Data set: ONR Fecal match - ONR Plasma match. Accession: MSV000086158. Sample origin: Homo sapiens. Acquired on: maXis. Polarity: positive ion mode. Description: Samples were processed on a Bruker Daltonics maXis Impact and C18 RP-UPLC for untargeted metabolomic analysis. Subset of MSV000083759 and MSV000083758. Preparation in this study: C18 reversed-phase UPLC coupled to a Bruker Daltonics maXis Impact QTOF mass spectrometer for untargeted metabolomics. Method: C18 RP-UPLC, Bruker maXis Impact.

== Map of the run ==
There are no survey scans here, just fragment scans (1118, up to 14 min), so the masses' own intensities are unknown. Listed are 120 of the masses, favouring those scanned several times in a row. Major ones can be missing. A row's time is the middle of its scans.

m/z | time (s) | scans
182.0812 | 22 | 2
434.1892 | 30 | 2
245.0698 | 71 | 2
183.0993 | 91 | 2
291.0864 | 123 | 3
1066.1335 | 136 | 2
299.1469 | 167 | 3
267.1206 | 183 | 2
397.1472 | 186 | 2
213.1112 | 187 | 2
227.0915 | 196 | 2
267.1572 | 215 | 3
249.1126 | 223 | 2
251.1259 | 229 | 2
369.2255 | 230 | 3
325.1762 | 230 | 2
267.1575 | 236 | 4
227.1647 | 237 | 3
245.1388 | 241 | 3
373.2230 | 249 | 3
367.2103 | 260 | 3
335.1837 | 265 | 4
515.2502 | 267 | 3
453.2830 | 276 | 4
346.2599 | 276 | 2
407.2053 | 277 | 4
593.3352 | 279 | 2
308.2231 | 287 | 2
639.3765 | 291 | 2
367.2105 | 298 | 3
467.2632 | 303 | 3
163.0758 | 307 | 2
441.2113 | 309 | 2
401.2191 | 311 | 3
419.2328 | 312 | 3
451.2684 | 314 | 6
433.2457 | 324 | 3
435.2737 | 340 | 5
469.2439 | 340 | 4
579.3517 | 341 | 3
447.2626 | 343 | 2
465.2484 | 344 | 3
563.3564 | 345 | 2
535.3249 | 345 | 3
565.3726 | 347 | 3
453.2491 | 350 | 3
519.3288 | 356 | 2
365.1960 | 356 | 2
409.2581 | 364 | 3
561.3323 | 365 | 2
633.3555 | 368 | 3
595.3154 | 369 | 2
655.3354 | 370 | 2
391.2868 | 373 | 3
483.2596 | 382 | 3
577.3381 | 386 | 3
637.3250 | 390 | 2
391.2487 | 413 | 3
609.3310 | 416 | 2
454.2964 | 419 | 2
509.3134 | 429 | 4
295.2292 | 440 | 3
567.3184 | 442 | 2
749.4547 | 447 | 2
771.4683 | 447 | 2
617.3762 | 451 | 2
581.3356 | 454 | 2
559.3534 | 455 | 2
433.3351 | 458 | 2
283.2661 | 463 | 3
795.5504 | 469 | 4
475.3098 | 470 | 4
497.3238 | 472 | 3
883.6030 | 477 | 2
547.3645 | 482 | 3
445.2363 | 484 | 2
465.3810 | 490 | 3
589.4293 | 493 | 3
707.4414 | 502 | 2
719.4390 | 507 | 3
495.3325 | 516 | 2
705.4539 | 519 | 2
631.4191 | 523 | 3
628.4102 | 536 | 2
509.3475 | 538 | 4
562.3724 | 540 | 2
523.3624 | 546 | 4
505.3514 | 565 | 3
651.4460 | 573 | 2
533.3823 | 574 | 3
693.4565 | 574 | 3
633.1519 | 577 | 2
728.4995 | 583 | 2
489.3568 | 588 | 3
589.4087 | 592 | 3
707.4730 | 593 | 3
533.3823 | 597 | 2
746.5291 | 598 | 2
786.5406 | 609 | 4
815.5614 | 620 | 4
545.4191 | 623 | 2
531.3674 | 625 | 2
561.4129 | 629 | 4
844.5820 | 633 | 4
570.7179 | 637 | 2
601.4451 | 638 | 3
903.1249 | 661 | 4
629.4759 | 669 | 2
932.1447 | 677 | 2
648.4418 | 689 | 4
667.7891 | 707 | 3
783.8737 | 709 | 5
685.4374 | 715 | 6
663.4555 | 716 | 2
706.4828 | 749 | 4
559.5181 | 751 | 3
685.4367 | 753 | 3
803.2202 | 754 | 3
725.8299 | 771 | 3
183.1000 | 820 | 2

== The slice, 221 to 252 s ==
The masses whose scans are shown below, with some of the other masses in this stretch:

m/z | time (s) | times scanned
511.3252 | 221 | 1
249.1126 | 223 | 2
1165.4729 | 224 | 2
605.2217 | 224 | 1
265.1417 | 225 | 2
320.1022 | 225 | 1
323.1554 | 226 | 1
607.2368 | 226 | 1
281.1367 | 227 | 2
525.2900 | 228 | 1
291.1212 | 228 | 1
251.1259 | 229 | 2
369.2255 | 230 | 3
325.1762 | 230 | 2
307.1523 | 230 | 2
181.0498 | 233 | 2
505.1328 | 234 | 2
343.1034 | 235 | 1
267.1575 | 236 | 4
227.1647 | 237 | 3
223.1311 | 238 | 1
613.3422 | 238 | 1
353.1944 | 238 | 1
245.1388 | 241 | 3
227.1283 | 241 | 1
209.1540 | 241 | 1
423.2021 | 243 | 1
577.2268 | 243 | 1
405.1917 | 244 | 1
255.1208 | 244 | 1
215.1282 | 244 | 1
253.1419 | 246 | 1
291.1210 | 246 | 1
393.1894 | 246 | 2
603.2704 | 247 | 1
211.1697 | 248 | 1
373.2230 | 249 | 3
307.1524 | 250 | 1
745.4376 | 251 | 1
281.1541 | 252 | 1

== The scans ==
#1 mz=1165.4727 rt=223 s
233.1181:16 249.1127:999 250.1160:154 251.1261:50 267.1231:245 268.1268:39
The ion is C56H77O26+. Estimated probability 1.00.
Peaks: 249.1127 C14H17O4+; 267.1231 C14H19O5+

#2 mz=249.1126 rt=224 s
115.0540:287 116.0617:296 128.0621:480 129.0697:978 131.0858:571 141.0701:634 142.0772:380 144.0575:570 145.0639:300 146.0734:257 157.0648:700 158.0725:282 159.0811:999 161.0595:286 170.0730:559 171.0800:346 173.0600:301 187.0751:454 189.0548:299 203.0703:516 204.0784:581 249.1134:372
The ion is C14H17O4+. Estimated probability 1.00.
Peaks: 115.0540 C9H7+; 129.0697 C10H9+; 131.0858 C10H11+; 141.0701 C11H9+; 157.0648 C11H9O+ (C3H8O3 lost); 159.0811 C11H11O+ (C3H6O3 lost); 161.0595 C10H9O2+ (C4H8O2 lost); 171.0800 C12H11O+ (C2H6O3 lost); 173.0600 C11H9O2+ (C3H8O2 lost); 187.0751 C12H11O2+ (C2H6O2 lost); 189.0548 C11H9O3+ (C3H8O lost); 203.0703 C12H11O3+ (C2H6O lost); 249.1134 precursor

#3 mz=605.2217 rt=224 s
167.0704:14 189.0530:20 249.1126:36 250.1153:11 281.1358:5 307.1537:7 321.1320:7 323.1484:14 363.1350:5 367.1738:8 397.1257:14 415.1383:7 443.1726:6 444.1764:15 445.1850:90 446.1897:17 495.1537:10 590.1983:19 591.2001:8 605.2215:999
Likely Lyoniresinol 9'-glucoside, COc1cc(C2c3c(cc(OC)c(O)c3OC)CC(CO)C2COC2OC(CO)C(O)C(O)C2O)cc(OC)c1O or a close isomer (C28H38O13, [M+Na]+). Estimated probability 0.71. Class: Lignan glycosides.
Peaks: 167.0704 C9H11O3+; 189.0530 C9H10NaO3+; 397.1257 C20H22NaO7+; 605.2215 precursor

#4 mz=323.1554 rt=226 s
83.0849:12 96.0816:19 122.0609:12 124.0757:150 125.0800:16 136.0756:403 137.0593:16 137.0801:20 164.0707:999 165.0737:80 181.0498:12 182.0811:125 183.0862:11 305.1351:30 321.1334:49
Candidate ion formulas, none certain: C15H23N4O2S+ 0.18.

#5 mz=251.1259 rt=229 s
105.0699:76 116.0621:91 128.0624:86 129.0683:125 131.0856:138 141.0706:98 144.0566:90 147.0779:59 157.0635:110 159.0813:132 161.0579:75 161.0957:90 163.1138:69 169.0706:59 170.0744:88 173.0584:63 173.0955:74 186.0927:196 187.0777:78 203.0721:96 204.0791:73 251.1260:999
Unknown.

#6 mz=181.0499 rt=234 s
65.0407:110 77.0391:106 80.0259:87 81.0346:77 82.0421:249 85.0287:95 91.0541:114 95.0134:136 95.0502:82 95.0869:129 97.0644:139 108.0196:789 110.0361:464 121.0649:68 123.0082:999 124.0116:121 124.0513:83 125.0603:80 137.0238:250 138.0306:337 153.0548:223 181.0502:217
The ion is C9H9O4+. Estimated probability 1.00. Class: Benzene and substituted derivatives.
Peaks: 77.0391 C6H5+; 81.0346 C5H5O+; 85.0287 C4H5O2+ (C5H4O2 lost); 91.0541 C7H7+ (C2H2O4 lost); 95.0134 C5H3O2+ (C4H6O2 lost); 95.0502 C6H7O+ (C3H2O3 lost); 97.0644 C6H9O+ (C3O3 lost); 125.0603 C7H9O2+ (C2O2 lost); 137.0238 C7H5O3+ (C2H4O lost); 153.0548 C8H9O3+ (CO lost); 181.0502 precursor

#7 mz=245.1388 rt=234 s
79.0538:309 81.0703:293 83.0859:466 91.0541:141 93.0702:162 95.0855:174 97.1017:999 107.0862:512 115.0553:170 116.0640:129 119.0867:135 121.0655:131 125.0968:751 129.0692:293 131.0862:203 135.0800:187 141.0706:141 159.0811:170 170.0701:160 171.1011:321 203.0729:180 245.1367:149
The ion is C12H21O5+. Estimated probability 0.99.
Peaks: 79.0538 C6H7+; 81.0703 C6H9+; 83.0859 C6H11+; 91.0541 C7H7+; 93.0702 C7H9+; 95.0855 C7H11+; 97.1017 C7H13+; 107.0862 C8H11+; 115.0553 C9H7+; 119.0867 C9H11+; 121.0655 C8H9O+; 129.0692 C10H9+; 131.0862 C10H11+; 135.0800 C9H11O+; 141.0706 C11H9+; 159.0811 C11H11O+; 171.1011 C9H15O3+ (C3H6O2 lost); 245.1367 precursor

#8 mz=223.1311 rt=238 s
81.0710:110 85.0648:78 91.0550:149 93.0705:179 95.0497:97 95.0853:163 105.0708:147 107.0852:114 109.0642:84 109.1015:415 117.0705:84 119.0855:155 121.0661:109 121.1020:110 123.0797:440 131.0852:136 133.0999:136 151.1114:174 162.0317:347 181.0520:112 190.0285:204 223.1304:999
Low-mass fragments fit 81.0710 C6H9+.

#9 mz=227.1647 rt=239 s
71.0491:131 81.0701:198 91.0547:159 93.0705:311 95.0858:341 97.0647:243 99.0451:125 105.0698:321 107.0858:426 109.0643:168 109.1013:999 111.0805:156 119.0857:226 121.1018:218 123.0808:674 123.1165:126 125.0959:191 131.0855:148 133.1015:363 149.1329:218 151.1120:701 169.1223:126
Ion C13H23O3+, likely [M+H]+ of C13H22O3; structure open. Estimated probability 0.88.
Peaks: 71.0491 C4H7O+; 81.0701 C6H9+; 91.0547 C7H7+; 93.0705 C7H9+; 95.0858 C7H11+; 97.0647 C6H9O+; 99.0451 C5H7O2+; 105.0698 C8H9+; 107.0858 C8H11+; 109.0643 C7H9O+; 109.1013 C8H13+; 111.0805 C7H11O+; 119.0857 C9H11+; 121.1018 C9H13+; 123.0808 C8H11O+; 123.1165 C9H15+; 131.0855 C10H11+; 133.1015 C10H13+; 149.1329 C11H17+ (C2H6O3 lost); 151.1120 C10H15O+ (C3H8O2 lost); 169.1223 C10H17O2+ (C3H6O lost)
Possible structures for C13H22O3 [M+H]+ (probability): 6,6-dimethyl-2,5,10-undecanetrione, CC(=O)CCCC(C)(C)C(=O)CCC(C)=O (0.19); none of these (0.81)

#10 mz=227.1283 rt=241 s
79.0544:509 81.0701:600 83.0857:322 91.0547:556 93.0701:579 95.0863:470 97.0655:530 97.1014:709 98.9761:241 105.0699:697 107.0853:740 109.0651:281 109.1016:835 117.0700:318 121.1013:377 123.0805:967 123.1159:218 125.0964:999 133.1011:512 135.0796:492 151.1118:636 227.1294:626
Ion C12H19O4+, likely [M+H]+ of C12H18O4; structure open. Estimated probability 0.72.
Peaks: 79.0544 C6H7+; 81.0701 C6H9+; 83.0857 C6H11+; 91.0547 C7H7+; 93.0701 C7H9+; 95.0863 C7H11+; 97.0655 C6H9O+; 97.1014 C7H13+; 105.0699 C8H9+; 107.0853 C8H11+; 109.0651 C7H9O+; 109.1016 C8H13+; 117.0700 C9H9+; 121.1013 C9H13+; 123.0805 C8H11O+; 123.1159 C9H15+; 133.1011 C10H13+ (C2H6O4 lost); 135.0796 C9H11O+ (C3H8O3 lost); 151.1118 C10H15O+ (C2H4O3 lost); 227.1294 precursor

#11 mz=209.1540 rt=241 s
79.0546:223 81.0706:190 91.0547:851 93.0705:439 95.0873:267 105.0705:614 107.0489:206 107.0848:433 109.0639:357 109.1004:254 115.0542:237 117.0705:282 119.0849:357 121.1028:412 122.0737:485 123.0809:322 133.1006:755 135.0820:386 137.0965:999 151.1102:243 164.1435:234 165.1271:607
Comes out with scan 9, and together they fit one molecule, C13H22O3, as [M+H]+ there and [M+H-H2O]+ here. The ion is then C13H21O2+.
Peaks: 79.0546 C6H7+; 81.0706 C6H9+; 91.0547 C7H7+; 93.0705 C7H9+; 95.0873 C7H11+; 105.0705 C8H9+; 107.0489 C7H7O+; 107.0848 C8H11+; 109.0639 C7H9O+; 109.1004 C8H13+; 119.0849 C9H11+ (C4H10O2 lost); 121.1028 C9H13+ (C4H8O2 lost); 123.0809 C8H11O+ (C5H10O lost); 133.1006 C10H13+ (C3H8O2 lost); 135.0820 C9H11O+ (C4H10O lost); 137.0965 C9H13O+ (C4H8O lost); 165.1271 C11H17O+ (C2H4O lost)

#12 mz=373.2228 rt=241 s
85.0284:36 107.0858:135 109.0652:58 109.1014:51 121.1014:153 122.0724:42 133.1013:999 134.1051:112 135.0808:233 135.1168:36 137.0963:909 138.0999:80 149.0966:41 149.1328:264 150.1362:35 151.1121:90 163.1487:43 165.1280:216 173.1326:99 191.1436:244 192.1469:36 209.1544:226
Level 3: related to the [M+H-H2O]+ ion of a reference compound, CC(=O)CCC1=C(C)C(OC2OC(CO)C(O)C(O)C2O)C(O)CC1(C)C, with +H2 (+2.0157 Da). That gives C19H33O7+. The scaffold is a hypothesis.
Peaks: 85.0284 C4H5O2+; 107.0858 C8H11+; 109.1014 C8H13+; 121.1014 C9H13+; 133.1013 C10H13+; 135.0808 C9H11O+; 135.1168 C10H15+; 137.0963 C9H13O+; 149.0966 C10H13O+; 149.1328 C11H17+; 151.1121 C10H15O+; 163.1487 C12H19+; 173.1326 C13H17+; 191.1436 C13H19O+; 209.1544 C13H21O2+

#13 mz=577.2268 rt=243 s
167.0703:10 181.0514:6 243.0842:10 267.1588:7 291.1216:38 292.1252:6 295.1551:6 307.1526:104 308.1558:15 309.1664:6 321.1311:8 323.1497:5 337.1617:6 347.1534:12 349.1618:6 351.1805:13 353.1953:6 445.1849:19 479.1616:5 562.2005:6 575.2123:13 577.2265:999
Ion C27H38NaO12+, likely [M+Na]+ of C27H38O12; structure open. Estimated probability 0.91.
Peaks: 167.0703 C9H11O3+; 181.0514 C9H9O4+; 243.0842 C9H16NaO6+; 321.1311 C15H22NaO6+; 337.1617 C16H26NaO6+; 349.1618 C17H26NaO6+; 445.1849 C22H30NaO8+; 577.2265 precursor
Possible structures for C27H38O12 [M+Na]+ (probability): Ssioriside, COc1cc(CC(CO)C(COC2OCC(O)C(O)C2O)Cc2cc(OC)c(O)c(OC)c2)cc(OC)c1O (0.16); none of these (0.84)

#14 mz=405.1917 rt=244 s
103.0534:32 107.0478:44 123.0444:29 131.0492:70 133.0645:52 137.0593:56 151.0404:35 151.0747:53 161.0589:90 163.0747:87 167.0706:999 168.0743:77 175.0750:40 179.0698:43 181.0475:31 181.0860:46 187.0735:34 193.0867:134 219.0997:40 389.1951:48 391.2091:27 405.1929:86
The ion is C22H29O7+. Estimated probability 1.00.
Peaks: 131.0492 C9H7O+; 133.0645 C9H9O+; 137.0593 C8H9O2+; 151.0747 C9H11O2+; 163.0747 C10H11O2+; 167.0706 C9H11O3+; 175.0750 C11H11O2+; 179.0698 C10H11O3+; 181.0860 C10H13O3+; 193.0867 C11H13O3+; 405.1929 precursor

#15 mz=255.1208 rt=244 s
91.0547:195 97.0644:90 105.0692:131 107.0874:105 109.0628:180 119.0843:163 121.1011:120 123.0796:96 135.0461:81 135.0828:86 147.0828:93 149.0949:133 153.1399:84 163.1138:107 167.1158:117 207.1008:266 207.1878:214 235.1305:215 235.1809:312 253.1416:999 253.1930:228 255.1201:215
Mass differences fit C6H10O4 to 109.0628. Low-mass fragments fit 91.0547 C7H7+. Possible markers: 91.0547 (benzyl or tropylium).

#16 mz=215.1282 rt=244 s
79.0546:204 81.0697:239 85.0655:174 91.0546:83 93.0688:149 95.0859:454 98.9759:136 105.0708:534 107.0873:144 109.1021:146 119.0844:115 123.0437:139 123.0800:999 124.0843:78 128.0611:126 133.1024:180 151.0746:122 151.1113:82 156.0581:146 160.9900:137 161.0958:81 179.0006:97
Ion C11H19O4+, likely [M+H]+ of C11H18O4; structure open. Estimated probability 0.83.
Peaks: 79.0546 C6H7+; 81.0697 C6H9+; 85.0655 C5H9O+; 91.0546 C7H7+; 93.0688 C7H9+; 95.0859 C7H11+; 105.0708 C8H9+; 107.0873 C8H11+; 109.1021 C8H13+; 123.0800 C8H11O+ (C3H8O3 lost); 133.1024 C10H13+; 151.0746 C9H11O2+; 151.1113 C10H15O+ (CH2O2 + H2O lost); 161.0958 C11H13O+ (3 H2O lost)

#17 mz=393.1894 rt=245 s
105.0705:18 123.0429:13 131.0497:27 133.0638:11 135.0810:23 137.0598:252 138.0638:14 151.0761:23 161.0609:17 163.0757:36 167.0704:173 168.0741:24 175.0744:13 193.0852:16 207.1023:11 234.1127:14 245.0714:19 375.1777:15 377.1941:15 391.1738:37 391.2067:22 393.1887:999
Ion C21H29O7+, likely [M+H]+ of C21H28O7; structure open. Estimated probability 0.94. Class: Dibenzylbutane lignans.
Peaks: 105.0705 C8H9+; 131.0497 C9H7O+; 135.0810 C9H11O+; 137.0598 C8H9O2+; 151.0761 C9H11O2+; 161.0609 C10H9O2+; 163.0757 C10H11O2+; 167.0704 C9H11O3+; 193.0852 C11H13O3+; 207.1023 C12H15O3+; 393.1887 precursor
Possible structures for C21H28O7 [M+H]+ (probability): COc1cc(CC(CO)C(CO)Cc2cc(OC)c(O)c(OC)c2)ccc1O (0.44); none of these (0.56)

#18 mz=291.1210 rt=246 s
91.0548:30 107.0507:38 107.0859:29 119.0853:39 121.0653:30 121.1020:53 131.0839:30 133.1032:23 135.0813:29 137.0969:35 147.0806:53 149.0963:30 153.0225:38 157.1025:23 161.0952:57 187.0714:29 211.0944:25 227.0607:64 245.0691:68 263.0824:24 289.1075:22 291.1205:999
Low-mass fragments fit 121.1020 C9H13+, 107.0859 C8H11+, 107.0507 C7H7O+, 91.0548 C7H7+. Possible markers: 91.0548 (benzyl or tropylium).

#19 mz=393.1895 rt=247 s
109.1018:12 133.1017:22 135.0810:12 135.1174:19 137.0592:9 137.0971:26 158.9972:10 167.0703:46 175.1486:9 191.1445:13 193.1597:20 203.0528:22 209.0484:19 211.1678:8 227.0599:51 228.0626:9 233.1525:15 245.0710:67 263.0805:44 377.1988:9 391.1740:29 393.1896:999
The ion is C21H29O7+. A better scan would help confirm this.

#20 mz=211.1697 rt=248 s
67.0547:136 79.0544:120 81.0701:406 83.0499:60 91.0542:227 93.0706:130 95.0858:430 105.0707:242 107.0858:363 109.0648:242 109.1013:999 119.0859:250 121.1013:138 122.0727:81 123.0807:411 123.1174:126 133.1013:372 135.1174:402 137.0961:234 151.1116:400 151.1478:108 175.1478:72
Ion C13H23O2+, likely [M+H]+ of C13H22O2; structure open. Estimated probability 0.93.
Peaks: 67.0547 C5H7+; 79.0544 C6H7+; 81.0701 C6H9+; 83.0499 C5H7O+; 91.0542 C7H7+; 93.0706 C7H9+; 95.0858 C7H11+; 105.0707 C8H9+; 107.0858 C8H11+; 109.0648 C7H9O+; 109.1013 C8H13+; 121.1013 C9H13+ (C4H10O2 lost); 123.0807 C8H11O+ (C5H12O lost); 123.1174 C9H15+ (C4H8O2 lost); 133.1013 C10H13+; 135.1174 C10H15+ (C3H8O2 lost); 137.0961 C9H13O+ (C4H10O lost); 151.1116 C10H15O+ (C3H8O lost); 151.1478 C11H19+ (C2H4O2 lost); 175.1478 C13H19+ (2 H2O lost)

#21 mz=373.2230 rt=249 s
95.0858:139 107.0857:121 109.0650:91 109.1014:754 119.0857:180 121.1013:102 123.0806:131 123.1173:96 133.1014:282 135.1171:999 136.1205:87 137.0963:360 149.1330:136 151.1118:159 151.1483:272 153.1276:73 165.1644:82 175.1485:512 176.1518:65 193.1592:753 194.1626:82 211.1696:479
Ion C19H33O7+, likely [M+H]+ of C19H32O7; structure open. Estimated probability 0.98. Class: Fatty Acyls.
Peaks: 95.0858 C7H11+; 107.0857 C8H11+; 109.0650 C7H9O+; 109.1014 C8H13+; 119.0857 C9H11+; 121.1013 C9H13+; 123.0806 C8H11O+; 123.1173 C9H15+; 133.1014 C10H13+; 135.1171 C10H15+; 137.0963 C9H13O+; 149.1330 C11H17+; 151.1118 C10H15O+; 151.1483 C11H19+; 153.1276 C10H17O+; 165.1644 C12H21+; 175.1485 C13H19+; 193.1592 C13H21O+; 211.1696 C13H23O2+
Possible structures for C19H32O7 [M+H]+ (probability): CC1=CC(=O)CC(C)(C)C1CCC(C)OC1OC(CO)C(O)C(O)C1O (0.12); none of these (0.88)

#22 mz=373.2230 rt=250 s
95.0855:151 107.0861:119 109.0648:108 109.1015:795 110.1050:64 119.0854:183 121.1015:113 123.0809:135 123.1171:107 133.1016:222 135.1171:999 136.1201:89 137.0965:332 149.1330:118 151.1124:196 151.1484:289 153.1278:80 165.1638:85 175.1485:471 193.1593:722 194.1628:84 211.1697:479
Ion C19H33O7+, likely [M+H]+ of C19H32O7; structure open. Estimated probability 0.98. Class: Fatty Acyls.
Peaks: 95.0855 C7H11+; 107.0861 C8H11+; 109.0648 C7H9O+; 109.1015 C8H13+; 119.0854 C9H11+; 121.1015 C9H13+; 123.0809 C8H11O+; 123.1171 C9H15+; 133.1016 C10H13+; 135.1171 C10H15+; 137.0965 C9H13O+; 149.1330 C11H17+; 151.1124 C10H15O+; 151.1484 C11H19+; 153.1278 C10H17O+; 165.1638 C12H21+; 175.1485 C13H19+; 193.1593 C13H21O+; 211.1697 C13H23O2+
Possible structures for C19H32O7 [M+H]+ (probability): CC1=CC(=O)CC(C)(C)C1CCC(C)OC1OC(CO)C(O)C(O)C1O (0.12); none of these (0.88)

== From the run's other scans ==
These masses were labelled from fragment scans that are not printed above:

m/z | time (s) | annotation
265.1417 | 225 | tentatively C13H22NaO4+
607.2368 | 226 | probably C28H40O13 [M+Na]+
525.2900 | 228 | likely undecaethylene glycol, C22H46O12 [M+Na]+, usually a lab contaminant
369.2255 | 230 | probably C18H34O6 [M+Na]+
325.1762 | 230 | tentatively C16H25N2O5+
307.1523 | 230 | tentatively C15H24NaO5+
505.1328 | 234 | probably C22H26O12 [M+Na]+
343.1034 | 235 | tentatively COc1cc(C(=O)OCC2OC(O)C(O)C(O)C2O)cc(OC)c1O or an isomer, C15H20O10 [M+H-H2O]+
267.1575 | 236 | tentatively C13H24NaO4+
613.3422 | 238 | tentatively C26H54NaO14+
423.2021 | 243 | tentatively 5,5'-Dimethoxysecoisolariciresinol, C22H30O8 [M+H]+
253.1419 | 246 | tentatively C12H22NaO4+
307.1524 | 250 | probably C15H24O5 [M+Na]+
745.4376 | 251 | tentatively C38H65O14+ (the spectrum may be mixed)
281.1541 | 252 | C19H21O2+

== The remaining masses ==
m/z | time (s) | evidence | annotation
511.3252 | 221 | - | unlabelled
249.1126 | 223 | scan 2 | C14H17O4+
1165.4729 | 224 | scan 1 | C56H77O26+
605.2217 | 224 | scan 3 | likely Lyoniresinol 9'-glucoside or an isomer, C28H38O13 [M+Na]+
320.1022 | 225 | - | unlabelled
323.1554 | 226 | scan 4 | unlabelled
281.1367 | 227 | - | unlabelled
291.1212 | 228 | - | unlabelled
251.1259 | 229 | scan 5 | unlabelled
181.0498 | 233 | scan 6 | C9H9O4+
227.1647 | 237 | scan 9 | probably C13H22O3 [M+H]+
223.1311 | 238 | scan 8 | unlabelled
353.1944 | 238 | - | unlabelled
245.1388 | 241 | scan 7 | C12H21O5+
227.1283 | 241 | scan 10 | probably C12H18O4 [M+H]+
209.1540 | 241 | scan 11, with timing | probably [M+H-H2O]+ of the molecule that gives 227.1647 (C13H22O3)
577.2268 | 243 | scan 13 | probably C27H38O12 [M+Na]+
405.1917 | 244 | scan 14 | C22H29O7+
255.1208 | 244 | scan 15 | unlabelled
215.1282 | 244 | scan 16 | probably C11H18O4 [M+H]+
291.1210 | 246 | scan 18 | unlabelled
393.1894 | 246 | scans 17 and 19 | probably C21H28O7 [M+H]+
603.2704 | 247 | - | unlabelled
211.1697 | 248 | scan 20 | probably C13H22O2 [M+H]+
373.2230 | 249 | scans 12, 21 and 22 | probably C19H32O7 [M+H]+

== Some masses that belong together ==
- At 237 s, 2 masses probably come from one molecule, C13H22O3: 227.1647 [M+H]+ and 209.1540 [M+H-H2O]+.